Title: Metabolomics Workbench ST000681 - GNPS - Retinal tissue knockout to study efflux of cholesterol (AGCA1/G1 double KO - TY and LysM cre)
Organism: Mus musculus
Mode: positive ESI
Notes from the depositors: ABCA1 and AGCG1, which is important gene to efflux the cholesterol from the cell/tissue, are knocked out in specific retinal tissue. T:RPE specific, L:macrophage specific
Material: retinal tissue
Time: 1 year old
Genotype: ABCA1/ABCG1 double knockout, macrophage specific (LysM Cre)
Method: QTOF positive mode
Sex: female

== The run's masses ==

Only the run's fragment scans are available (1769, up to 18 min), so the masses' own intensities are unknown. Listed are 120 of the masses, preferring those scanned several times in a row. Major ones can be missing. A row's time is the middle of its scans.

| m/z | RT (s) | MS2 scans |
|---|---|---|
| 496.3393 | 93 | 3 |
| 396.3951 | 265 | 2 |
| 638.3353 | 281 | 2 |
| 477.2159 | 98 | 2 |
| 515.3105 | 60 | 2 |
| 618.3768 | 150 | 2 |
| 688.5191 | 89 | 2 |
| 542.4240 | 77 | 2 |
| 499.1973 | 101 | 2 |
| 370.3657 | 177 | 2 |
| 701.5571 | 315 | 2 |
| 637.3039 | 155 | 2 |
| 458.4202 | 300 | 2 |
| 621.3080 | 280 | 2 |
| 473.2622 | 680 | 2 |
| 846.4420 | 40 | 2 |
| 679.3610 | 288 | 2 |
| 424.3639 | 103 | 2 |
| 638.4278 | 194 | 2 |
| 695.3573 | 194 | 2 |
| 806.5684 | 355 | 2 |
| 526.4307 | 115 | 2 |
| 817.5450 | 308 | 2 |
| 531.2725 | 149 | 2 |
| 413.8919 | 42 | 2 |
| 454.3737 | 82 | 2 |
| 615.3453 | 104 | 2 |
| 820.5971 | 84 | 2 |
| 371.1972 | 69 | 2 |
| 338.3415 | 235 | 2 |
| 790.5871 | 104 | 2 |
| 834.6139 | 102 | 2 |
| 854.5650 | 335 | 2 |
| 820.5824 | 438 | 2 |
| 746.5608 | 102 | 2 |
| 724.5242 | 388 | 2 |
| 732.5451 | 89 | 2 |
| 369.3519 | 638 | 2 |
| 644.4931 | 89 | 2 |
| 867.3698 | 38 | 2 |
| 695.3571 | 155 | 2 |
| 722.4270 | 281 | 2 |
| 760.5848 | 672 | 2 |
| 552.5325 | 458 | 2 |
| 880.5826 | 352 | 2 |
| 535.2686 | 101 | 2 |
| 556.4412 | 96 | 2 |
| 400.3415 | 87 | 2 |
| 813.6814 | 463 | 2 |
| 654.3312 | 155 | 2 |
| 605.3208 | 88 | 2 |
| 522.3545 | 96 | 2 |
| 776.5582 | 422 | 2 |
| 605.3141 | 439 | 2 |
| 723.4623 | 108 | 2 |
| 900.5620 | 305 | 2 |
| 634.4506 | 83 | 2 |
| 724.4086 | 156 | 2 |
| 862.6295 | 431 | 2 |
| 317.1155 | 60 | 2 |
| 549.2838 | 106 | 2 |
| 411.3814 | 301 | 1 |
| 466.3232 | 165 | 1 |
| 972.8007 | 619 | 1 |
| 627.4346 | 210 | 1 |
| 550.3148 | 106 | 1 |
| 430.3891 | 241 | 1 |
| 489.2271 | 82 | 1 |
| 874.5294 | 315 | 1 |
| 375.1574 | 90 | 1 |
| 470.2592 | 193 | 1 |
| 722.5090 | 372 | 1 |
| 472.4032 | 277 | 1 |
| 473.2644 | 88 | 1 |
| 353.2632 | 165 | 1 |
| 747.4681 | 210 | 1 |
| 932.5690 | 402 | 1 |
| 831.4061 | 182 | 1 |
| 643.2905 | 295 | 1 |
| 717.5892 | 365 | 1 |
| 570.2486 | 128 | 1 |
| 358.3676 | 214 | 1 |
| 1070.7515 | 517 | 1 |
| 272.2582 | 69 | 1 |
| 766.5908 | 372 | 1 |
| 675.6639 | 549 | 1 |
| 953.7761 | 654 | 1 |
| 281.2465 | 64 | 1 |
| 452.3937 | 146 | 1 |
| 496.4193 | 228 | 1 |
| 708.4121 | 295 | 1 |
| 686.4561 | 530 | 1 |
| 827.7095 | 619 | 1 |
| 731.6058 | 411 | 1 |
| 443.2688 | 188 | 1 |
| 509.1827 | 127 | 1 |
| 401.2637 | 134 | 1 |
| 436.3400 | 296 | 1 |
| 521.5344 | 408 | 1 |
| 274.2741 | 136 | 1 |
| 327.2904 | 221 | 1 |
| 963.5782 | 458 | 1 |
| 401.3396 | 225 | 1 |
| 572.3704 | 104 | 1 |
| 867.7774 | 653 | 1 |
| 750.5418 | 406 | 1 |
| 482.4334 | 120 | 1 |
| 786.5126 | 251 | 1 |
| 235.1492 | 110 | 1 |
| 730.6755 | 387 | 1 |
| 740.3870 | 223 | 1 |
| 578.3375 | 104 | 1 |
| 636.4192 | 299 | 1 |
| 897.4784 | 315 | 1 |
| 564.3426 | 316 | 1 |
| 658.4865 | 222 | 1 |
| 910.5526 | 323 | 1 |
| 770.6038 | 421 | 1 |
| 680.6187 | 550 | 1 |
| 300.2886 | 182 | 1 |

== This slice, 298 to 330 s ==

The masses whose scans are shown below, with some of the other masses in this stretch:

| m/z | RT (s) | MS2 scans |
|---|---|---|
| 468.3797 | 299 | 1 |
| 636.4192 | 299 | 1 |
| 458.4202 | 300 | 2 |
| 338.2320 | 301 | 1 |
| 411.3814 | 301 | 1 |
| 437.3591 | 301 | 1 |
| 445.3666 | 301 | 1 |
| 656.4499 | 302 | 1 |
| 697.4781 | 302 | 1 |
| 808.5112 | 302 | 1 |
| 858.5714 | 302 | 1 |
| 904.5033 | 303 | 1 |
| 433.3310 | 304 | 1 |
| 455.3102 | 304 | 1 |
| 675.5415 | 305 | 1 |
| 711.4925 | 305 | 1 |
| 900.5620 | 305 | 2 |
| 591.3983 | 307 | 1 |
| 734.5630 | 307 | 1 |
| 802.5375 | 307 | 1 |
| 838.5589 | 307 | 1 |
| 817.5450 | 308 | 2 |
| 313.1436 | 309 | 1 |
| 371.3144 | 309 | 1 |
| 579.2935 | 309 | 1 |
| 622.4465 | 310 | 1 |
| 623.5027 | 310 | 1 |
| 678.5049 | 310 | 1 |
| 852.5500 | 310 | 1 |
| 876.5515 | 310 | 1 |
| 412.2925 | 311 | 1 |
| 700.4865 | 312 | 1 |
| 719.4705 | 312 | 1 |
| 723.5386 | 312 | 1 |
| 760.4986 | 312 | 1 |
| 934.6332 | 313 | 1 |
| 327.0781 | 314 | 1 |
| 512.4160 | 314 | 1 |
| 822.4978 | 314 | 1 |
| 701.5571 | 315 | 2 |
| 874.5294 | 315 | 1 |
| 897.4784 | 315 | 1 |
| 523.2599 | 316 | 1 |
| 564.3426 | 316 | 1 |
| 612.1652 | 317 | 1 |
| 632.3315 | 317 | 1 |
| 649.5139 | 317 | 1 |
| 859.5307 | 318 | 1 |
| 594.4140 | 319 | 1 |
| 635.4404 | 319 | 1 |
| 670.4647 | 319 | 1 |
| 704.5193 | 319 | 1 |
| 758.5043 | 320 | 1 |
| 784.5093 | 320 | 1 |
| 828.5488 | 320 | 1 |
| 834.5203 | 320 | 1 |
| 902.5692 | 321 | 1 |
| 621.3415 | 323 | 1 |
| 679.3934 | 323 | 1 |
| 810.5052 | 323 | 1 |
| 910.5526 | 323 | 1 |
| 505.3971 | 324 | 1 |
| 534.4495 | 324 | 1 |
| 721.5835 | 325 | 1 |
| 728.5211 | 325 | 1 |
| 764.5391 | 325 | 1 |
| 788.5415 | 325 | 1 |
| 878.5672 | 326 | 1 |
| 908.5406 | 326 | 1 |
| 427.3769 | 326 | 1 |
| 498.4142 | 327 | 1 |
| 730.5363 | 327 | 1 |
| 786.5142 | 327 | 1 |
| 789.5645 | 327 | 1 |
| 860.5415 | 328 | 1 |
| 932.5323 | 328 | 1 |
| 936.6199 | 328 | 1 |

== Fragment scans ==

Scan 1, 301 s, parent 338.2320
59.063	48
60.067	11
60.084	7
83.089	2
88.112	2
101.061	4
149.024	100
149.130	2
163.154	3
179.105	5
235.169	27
Tentative composition C19H32NO4+.
Peak formulas, by exact mass:
101.061 C5H9O2+
149.024 C8H5O3+
235.169 C15H23O2+

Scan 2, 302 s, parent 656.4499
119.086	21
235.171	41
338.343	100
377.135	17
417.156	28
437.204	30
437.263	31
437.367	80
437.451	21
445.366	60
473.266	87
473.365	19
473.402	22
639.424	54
By mass alone: 119.086 C9H11+.

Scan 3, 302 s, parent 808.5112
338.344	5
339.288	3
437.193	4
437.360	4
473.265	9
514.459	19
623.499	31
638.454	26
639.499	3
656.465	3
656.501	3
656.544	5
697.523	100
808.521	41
A weak lead: PS 38:6, C44H74NO10P, [M+H]+.
Peak formulas, by exact mass:
338.344 C22H44NO+
473.265 C24H42O7P+
808.521 precursor

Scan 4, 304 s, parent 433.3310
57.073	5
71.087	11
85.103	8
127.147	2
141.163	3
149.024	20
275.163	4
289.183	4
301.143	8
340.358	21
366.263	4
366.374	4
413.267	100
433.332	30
Ion formula C27H45O4+; adduct and structure open. A better scan would help confirm this. Much of the strong signal is not assigned to this ion.

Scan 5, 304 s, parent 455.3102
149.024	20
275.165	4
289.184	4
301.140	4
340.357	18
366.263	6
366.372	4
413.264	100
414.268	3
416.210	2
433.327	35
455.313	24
Tentative composition C27H44NaO4+. Another ion of the same compound would help confirm this.

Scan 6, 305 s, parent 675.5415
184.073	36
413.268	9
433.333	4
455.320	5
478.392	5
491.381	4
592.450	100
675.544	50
Tentative composition C37H76N2O6P+. Much of the strong signal is not assigned to this ion.

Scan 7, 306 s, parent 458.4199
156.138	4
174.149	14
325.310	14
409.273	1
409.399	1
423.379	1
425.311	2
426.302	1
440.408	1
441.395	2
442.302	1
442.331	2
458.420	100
Ion C27H56NO4+, likely [M+H]+ of C27H55NO4; structure open.
Peak formulas, by exact mass:
156.138 C9H18NO+
174.149 C9H20NO2+
325.310 C21H41O2+
441.395 C27H53O4+ (loss of NH3)
458.420 precursor
Chance of each structure for C27H55NO4 [M+H]+:
10% CCCCCCCCCCCCCCCCCC(=O)OC(C)CN(CC(C)O)CC(C)O (in silico)
90% none of these

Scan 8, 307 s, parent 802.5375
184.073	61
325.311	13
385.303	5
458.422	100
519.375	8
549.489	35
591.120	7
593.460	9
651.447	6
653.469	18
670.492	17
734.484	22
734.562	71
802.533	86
[M+H]+ of PC 38:8, C46H76NO8P (rule-based lipid annotation).
Peak formulas, by exact mass:
184.073 C5H15NO4P+
325.311 C21H41O2+
458.422 C27H56NO4+
549.489 C35H65O4+
593.460 C39H61O4+
651.447 C44H59O4+
653.469 C41H66O4P+
802.533 precursor

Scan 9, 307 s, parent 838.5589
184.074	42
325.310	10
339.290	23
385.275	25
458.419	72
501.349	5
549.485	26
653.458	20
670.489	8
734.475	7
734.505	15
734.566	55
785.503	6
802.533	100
Tentative composition C46H81NO10P+.
Peak formulas, by exact mass:
184.074 C5H15NO4P+
325.310 C21H41O2+
339.290 C21H39O3+
458.419 C27H56NO4+
501.349 C31H50O3P+
653.458 C37H66O7P+
734.475 C41H69NO8P+
734.505 C45H68NO7+
734.566 C44H79O6P+•

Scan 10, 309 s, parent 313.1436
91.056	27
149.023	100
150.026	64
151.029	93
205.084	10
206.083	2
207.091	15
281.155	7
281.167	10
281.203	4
Likely Benzyl butyl phthalate, CCCCOC(=O)c1ccccc1C(=O)OCc1ccccc1 or a close isomer (C19H20O4, [M+H]+). Much of the strong signal is not assigned to this ion.

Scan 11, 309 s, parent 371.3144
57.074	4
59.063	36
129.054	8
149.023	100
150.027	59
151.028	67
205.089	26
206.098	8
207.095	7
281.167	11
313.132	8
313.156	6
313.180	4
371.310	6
Tentative composition C22H43O4+. This spectrum alone may not be enough to confirm it. Much of the strong signal is not assigned to this ion.

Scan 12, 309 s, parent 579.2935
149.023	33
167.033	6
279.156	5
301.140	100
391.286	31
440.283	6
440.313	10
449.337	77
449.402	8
Tentative composition C32H44NaO8+. A better scan would help confirm this.
Peak formulas, by exact mass:
149.023 C8H5O3+
167.033 C8H7O4+
301.140 C16H22NaO4+
391.286 C24H39O4+

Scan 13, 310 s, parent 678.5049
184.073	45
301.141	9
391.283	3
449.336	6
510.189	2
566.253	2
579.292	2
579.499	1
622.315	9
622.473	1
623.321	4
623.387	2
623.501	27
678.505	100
PC 28:0, C36H72NO8P, [M+H]+; phosphatidylcholine by its class-specific fragments.
Peak formulas, by exact mass:
184.073 C5H15NO4P+
301.141 C11H26O7P+
623.501 C34H72O7P+ (loss of C2HNO)
678.505 precursor

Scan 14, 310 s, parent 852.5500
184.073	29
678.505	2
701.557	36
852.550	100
Lipid: PC 42:11 (C50H78NO8P, [M+H]+). Only the total of carbons and double bonds is known.
Peak formulas, by exact mass:
184.073 C5H15NO4P+
678.505 C43H69NO3P+
701.557 C47H73O4+
852.550 precursor

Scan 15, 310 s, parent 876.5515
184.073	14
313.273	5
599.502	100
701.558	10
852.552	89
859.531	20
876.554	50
Tentative composition C45H83NO13P+. A better scan would help confirm this.
Peak formulas, by exact mass:
184.073 C5H15NO4P+
313.273 C19H37O3+
599.502 C39H67O4+
701.558 C40H77O9+
859.531 C45H80O13P+ (loss of NH3)
876.554 precursor

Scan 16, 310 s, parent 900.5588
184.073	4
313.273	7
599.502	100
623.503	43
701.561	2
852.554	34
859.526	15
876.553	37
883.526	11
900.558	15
Lipid: PI 38:6 (C47H79O13P, [M+NH4]+).
Peak formulas, by exact mass:
599.502 C39H67O4+
859.526 C44H78NO13P+•
900.558 precursor

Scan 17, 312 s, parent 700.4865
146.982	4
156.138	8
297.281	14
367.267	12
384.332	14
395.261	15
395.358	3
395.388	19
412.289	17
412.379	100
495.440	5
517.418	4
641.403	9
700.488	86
Appears at about the same time as scan 13, and together they fit one molecule, C36H72NO8P, as [M+H]+ there and [M+Na]+ here. Probably PC 28:0, C36H72NO8P, as [M+Na]+. Another ion of the same compound would help confirm this.
Peak formulas, by exact mass:
146.982 C2H5NaO4P+
297.281 C19H37O2+
395.388 C26H51O2+
412.379 C25H50NO3+
700.488 precursor

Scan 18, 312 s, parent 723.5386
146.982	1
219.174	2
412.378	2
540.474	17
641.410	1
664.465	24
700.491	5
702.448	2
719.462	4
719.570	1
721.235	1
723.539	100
Ion formula C39H77N2NaO6P+; adduct and structure open. A better scan would help confirm this.

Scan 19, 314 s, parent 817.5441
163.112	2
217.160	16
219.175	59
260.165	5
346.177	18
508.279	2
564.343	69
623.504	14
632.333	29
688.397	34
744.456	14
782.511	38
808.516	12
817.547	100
Ion C48H73N4O7+, likely [M+NH4]+ of C48H69N3O7; structure open.
Peak formulas, by exact mass:
217.160 C15H21O+
219.175 C15H23O+
260.165 C16H22NO2+
346.177 C18H24N3O4+
564.343 C33H46N3O5+
632.333 C36H46N3O7+
688.397 C40H54N3O7+
744.456 C44H62N3O7+ (loss of C4H11N)
782.511 C48H68N3O6+ (loss of H2O + NH3)
817.547 precursor
Chance of each structure for C48H69N3O7 [M+NH4]+:
12% CC(C)(C)c1cc(Cn2c(=O)n(Cc3cc(C(C)(C)C)c(O)c(C(C)(C)C)c3)c(=O)n(C(O)c3cc(C(C)(C)C)c(O)c(C(C)(C)C)c3)c2=O)cc(C(C)(C)C)c1O (in silico)
4% CC(C)(C)c1cc(Cn2c(=O)n(Cc3cc(C(C)(C)C)c(O)c(C(C)(C)C)c3)c(=O)n(Cc3cc(C(C)(C)C)c(O)c(C(C)(C)CO)c3)c2=O)cc(C(C)(C)C)c1O (in silico)
84% none of these

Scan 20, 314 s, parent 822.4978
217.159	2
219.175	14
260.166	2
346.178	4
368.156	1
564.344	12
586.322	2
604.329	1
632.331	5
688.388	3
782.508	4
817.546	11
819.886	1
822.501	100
Tentative composition C48H69N3NaO7+.
Peak formulas, by exact mass:
217.159 C15H21O+
219.175 C15H23O+
260.166 C16H22NO2+
822.501 precursor
Chance of each structure for C48H69N3O7 [M+Na]+:
5% CC(C)(C)c1cc(Cn2c(=O)n(Cc3cc(C(C)(C)C)c(O)c(C(C)(C)C)c3)c(=O)n(C(O)c3cc(C(C)(C)C)c(O)c(C(C)(C)C)c3)c2=O)cc(C(C)(C)C)c1O (in silico)
5% CC(C)(C)c1cc(Cn2c(=O)n(Cc3cc(C(C)(C)C)c(O)c(C(C)(C)C)c3)c(=O)n(Cc3cc(C(C)(C)C)c(O)c(C(C)(C)CO)c3)c2=O)cc(C(C)(C)C)c1O (in silico)
3% CC(C)(C)c1cc(Cn2c(=O)n(Cc3cc(C(C)(C)C)c(O)c(C(C)(C)C)c3)c(=O)n(Cc3cc(C(C)(C)C)c(O)c(C(C)(C)C)c3O)c2=O)cc(C(C)(C)C)c1O (in silico)
87% none of these

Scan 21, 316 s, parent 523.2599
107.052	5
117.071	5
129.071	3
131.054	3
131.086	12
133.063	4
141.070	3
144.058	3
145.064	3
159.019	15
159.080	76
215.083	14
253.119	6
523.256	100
By mass alone: 131.086 C10H11+, 117.071 C9H9+.

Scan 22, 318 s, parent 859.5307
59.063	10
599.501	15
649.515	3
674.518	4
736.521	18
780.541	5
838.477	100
Tentative composition C45H80O13P+. Another ion of the same compound would help confirm this.

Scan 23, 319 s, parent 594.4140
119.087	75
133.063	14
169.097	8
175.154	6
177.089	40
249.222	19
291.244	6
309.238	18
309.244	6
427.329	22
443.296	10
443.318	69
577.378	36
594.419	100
By mass alone: 119.087 C9H11+.

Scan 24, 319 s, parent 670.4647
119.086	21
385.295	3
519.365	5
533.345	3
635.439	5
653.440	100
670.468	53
Ion C40H64NO7+, likely [M+NH4]+ of C40H60O7; structure open.
Peak formulas, by exact mass:
119.086 C9H11+
653.440 C40H61O7+ (loss of NH3)
670.468 precursor

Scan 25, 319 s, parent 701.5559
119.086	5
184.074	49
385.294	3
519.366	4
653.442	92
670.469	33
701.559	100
sphingomyelin; SM 34:2;O2; C39H77N2O6P; [M+H]+.
Peak formulas, by exact mass:
119.086 C9H11+
184.074 C5H15NO4P+
701.559 precursor

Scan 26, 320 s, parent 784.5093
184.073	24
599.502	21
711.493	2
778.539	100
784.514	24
Ion formula C42H75NO10P+; adduct and structure open. Much of the strong signal is not assigned to this ion.

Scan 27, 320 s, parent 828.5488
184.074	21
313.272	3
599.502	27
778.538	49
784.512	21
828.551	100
Tentative composition C48H79NO8P+.
Peak formulas, by exact mass:
184.074 C5H15NO4P+
599.502 C39H67O4+
778.538 C44H77NO8P+ (loss of C4H2)
828.551 precursor

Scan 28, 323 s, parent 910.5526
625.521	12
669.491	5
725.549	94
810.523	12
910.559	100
PS 46:11, C52H80NO10P, [M+H]+; phosphatidylserine by its class-specific fragments.

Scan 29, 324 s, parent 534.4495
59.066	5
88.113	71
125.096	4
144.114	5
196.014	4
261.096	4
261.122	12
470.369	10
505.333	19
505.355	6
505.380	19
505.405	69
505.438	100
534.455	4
Ion formula C33H60NO4+; adduct and structure open. A better scan would help confirm this. Much of the strong signal is not assigned to this ion.

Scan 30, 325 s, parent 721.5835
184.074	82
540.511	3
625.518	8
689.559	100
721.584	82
Tentative composition C39H82N2O7P+.
Peak formulas, by exact mass:
184.074 C5H15NO4P+
689.559 C38H78N2O6P+ (loss of CH4O)
721.584 precursor

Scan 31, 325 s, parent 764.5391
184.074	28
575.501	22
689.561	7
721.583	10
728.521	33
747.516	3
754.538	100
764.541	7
Tentative composition C40H79NO10P+. Much of the strong signal is not assigned to this ion.

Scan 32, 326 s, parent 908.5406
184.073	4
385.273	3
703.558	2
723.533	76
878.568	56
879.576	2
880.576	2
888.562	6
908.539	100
Level 3: PS 46:12 | C52H78NO10P | [M+H]+.

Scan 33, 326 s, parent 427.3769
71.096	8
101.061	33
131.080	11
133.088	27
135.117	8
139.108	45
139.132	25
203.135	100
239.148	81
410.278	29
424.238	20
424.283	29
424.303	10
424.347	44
Tentative composition C26H51O4+. A better scan would help confirm this. Much of the strong signal is not assigned to this ion.

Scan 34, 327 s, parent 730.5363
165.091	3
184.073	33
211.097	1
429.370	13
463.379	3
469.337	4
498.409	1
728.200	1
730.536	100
Level 3: PC 32:2 | C40H76NO8P | [M+H]+.
Peak formulas, by exact mass:
165.091 C10H13O2+
184.073 C5H15NO4P+
463.379 C29H51O4+
730.536 precursor

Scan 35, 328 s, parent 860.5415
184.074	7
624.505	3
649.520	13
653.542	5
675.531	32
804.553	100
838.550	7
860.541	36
PS 42:8, C48H78NO10P, [M+H]+; phosphatidylserine by its class-specific fragments.
Peak formulas, by exact mass:
804.553 C46H79NO8P+ (loss of C2O2)
860.541 precursor

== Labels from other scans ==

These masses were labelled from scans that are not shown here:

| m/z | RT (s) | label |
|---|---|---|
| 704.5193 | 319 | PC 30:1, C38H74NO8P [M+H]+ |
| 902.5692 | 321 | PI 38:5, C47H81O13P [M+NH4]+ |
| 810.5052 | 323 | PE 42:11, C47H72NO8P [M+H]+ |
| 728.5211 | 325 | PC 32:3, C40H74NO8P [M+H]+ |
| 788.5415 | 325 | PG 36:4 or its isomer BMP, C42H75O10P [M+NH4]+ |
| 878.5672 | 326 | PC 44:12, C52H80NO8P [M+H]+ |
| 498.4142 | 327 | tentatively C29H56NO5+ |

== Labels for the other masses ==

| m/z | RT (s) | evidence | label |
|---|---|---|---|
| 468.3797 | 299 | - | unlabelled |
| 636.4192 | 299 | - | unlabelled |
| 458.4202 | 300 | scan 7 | probably C27H55NO4 [M+H]+ |
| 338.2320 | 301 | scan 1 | tentatively C19H32NO4+ |
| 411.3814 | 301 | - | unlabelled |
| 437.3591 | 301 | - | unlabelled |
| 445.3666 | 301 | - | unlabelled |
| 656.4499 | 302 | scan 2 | unlabelled |
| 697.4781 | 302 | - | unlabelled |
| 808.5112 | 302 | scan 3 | tentatively PS 38:6, C44H74NO10P [M+H]+ |
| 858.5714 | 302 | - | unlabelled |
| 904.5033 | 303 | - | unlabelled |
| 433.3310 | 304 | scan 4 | probably C27H45O4+ (the spectrum may be mixed) |
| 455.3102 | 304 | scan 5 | tentatively C27H44NaO4+ |
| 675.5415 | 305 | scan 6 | tentatively C37H76N2O6P+ (the spectrum may be mixed) |
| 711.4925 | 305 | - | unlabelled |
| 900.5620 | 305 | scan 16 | PI 38:6, C47H79O13P [M+NH4]+ |
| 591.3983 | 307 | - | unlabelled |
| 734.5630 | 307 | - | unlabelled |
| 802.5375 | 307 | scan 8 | PC 38:8, C46H76NO8P [M+H]+ |
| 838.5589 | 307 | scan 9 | tentatively C46H81NO10P+ |
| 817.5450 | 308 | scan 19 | probably C48H69N3O7 [M+NH4]+ |
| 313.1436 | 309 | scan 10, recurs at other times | likely Benzyl butyl phthalate or an isomer, C19H20O4 [M+H]+ (the spectrum may be mixed), usually a lab contaminant (perhaps background, or a peak's tail) |
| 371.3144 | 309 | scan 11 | tentatively C22H43O4+ (the spectrum may be mixed) |
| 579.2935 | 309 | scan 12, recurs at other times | tentatively C32H44NaO8+ (perhaps background, or a peak's tail) |
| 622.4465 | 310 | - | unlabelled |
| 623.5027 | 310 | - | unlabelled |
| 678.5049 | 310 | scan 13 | PC 28:0, C36H72NO8P [M+H]+ |
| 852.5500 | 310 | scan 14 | PC 42:11, C50H78NO8P [M+H]+ |
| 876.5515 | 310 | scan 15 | tentatively C45H83NO13P+ |
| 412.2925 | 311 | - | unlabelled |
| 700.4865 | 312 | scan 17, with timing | probably [M+Na]+ of the molecule that gives 678.5049 (PC 28:0) |
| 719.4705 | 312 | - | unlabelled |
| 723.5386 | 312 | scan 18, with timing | probably [M+Na]+ of the molecule that gives 701.5571 (SM 34:2;O2) |
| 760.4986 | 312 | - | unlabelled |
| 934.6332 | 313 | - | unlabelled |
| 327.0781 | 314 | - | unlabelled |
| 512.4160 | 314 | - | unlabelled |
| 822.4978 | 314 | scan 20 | tentatively C48H69N3NaO7+ |
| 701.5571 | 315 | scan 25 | SM 34:2;O2, C39H77N2O6P [M+H]+ |
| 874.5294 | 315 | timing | probably [M+Na]+ of the molecule that gives 852.5500 (PC 42:11) |
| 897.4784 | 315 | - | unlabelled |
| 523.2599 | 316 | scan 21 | unlabelled |
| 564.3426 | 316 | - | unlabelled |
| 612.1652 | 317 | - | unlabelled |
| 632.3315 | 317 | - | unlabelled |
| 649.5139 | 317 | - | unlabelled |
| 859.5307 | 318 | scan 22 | tentatively C45H80O13P+ |
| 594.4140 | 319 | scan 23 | unlabelled |
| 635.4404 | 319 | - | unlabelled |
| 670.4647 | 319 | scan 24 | probably C40H60O7 [M+NH4]+ |
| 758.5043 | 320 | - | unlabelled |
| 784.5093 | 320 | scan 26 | probably C42H75NO10P+ (the spectrum may be mixed) |
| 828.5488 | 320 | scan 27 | tentatively C48H79NO8P+ |
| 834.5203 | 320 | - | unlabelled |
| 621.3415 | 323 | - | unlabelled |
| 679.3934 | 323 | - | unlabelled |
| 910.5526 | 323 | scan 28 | PS 46:11, C52H80NO10P [M+H]+ |
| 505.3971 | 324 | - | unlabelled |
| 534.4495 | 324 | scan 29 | probably C33H60NO4+ (the spectrum may be mixed) |
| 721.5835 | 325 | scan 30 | tentatively C39H82N2O7P+ |
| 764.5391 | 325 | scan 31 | tentatively C40H79NO10P+ (the spectrum may be mixed) |
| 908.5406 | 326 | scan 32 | PS 46:12, C52H78NO10P [M+H]+ |
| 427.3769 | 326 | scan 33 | tentatively C26H51O4+ (the spectrum may be mixed) |
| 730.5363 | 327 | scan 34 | PC 32:2, C40H76NO8P [M+H]+ |
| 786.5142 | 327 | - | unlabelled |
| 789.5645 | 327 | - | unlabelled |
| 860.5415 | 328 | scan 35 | PS 42:8, C48H78NO10P [M+H]+ |
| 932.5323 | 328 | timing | probably [M+Na]+ of the molecule that gives 910.5526 (PS 46:11) |
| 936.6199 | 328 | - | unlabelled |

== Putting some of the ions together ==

- At 310 s, 2 masses probably come from one molecule, PC 28:0 (C36H72NO8P): 678.5049 [M+H]+ and 700.4865 [M+Na]+.
- At 310 s, 2 masses probably come from one molecule, PC 42:11 (C50H78NO8P): 852.5500 [M+H]+ and 874.5294 [M+Na]+.
- At 315 s, 2 masses probably come from one molecule, SM 34:2;O2 (C39H77N2O6P): 701.5571 [M+H]+ and 723.5386 [M+Na]+.
- At 323 s, 2 masses probably come from one molecule, PS 46:11 (C52H80NO10P): 910.5526 [M+H]+ and 932.5323 [M+Na]+.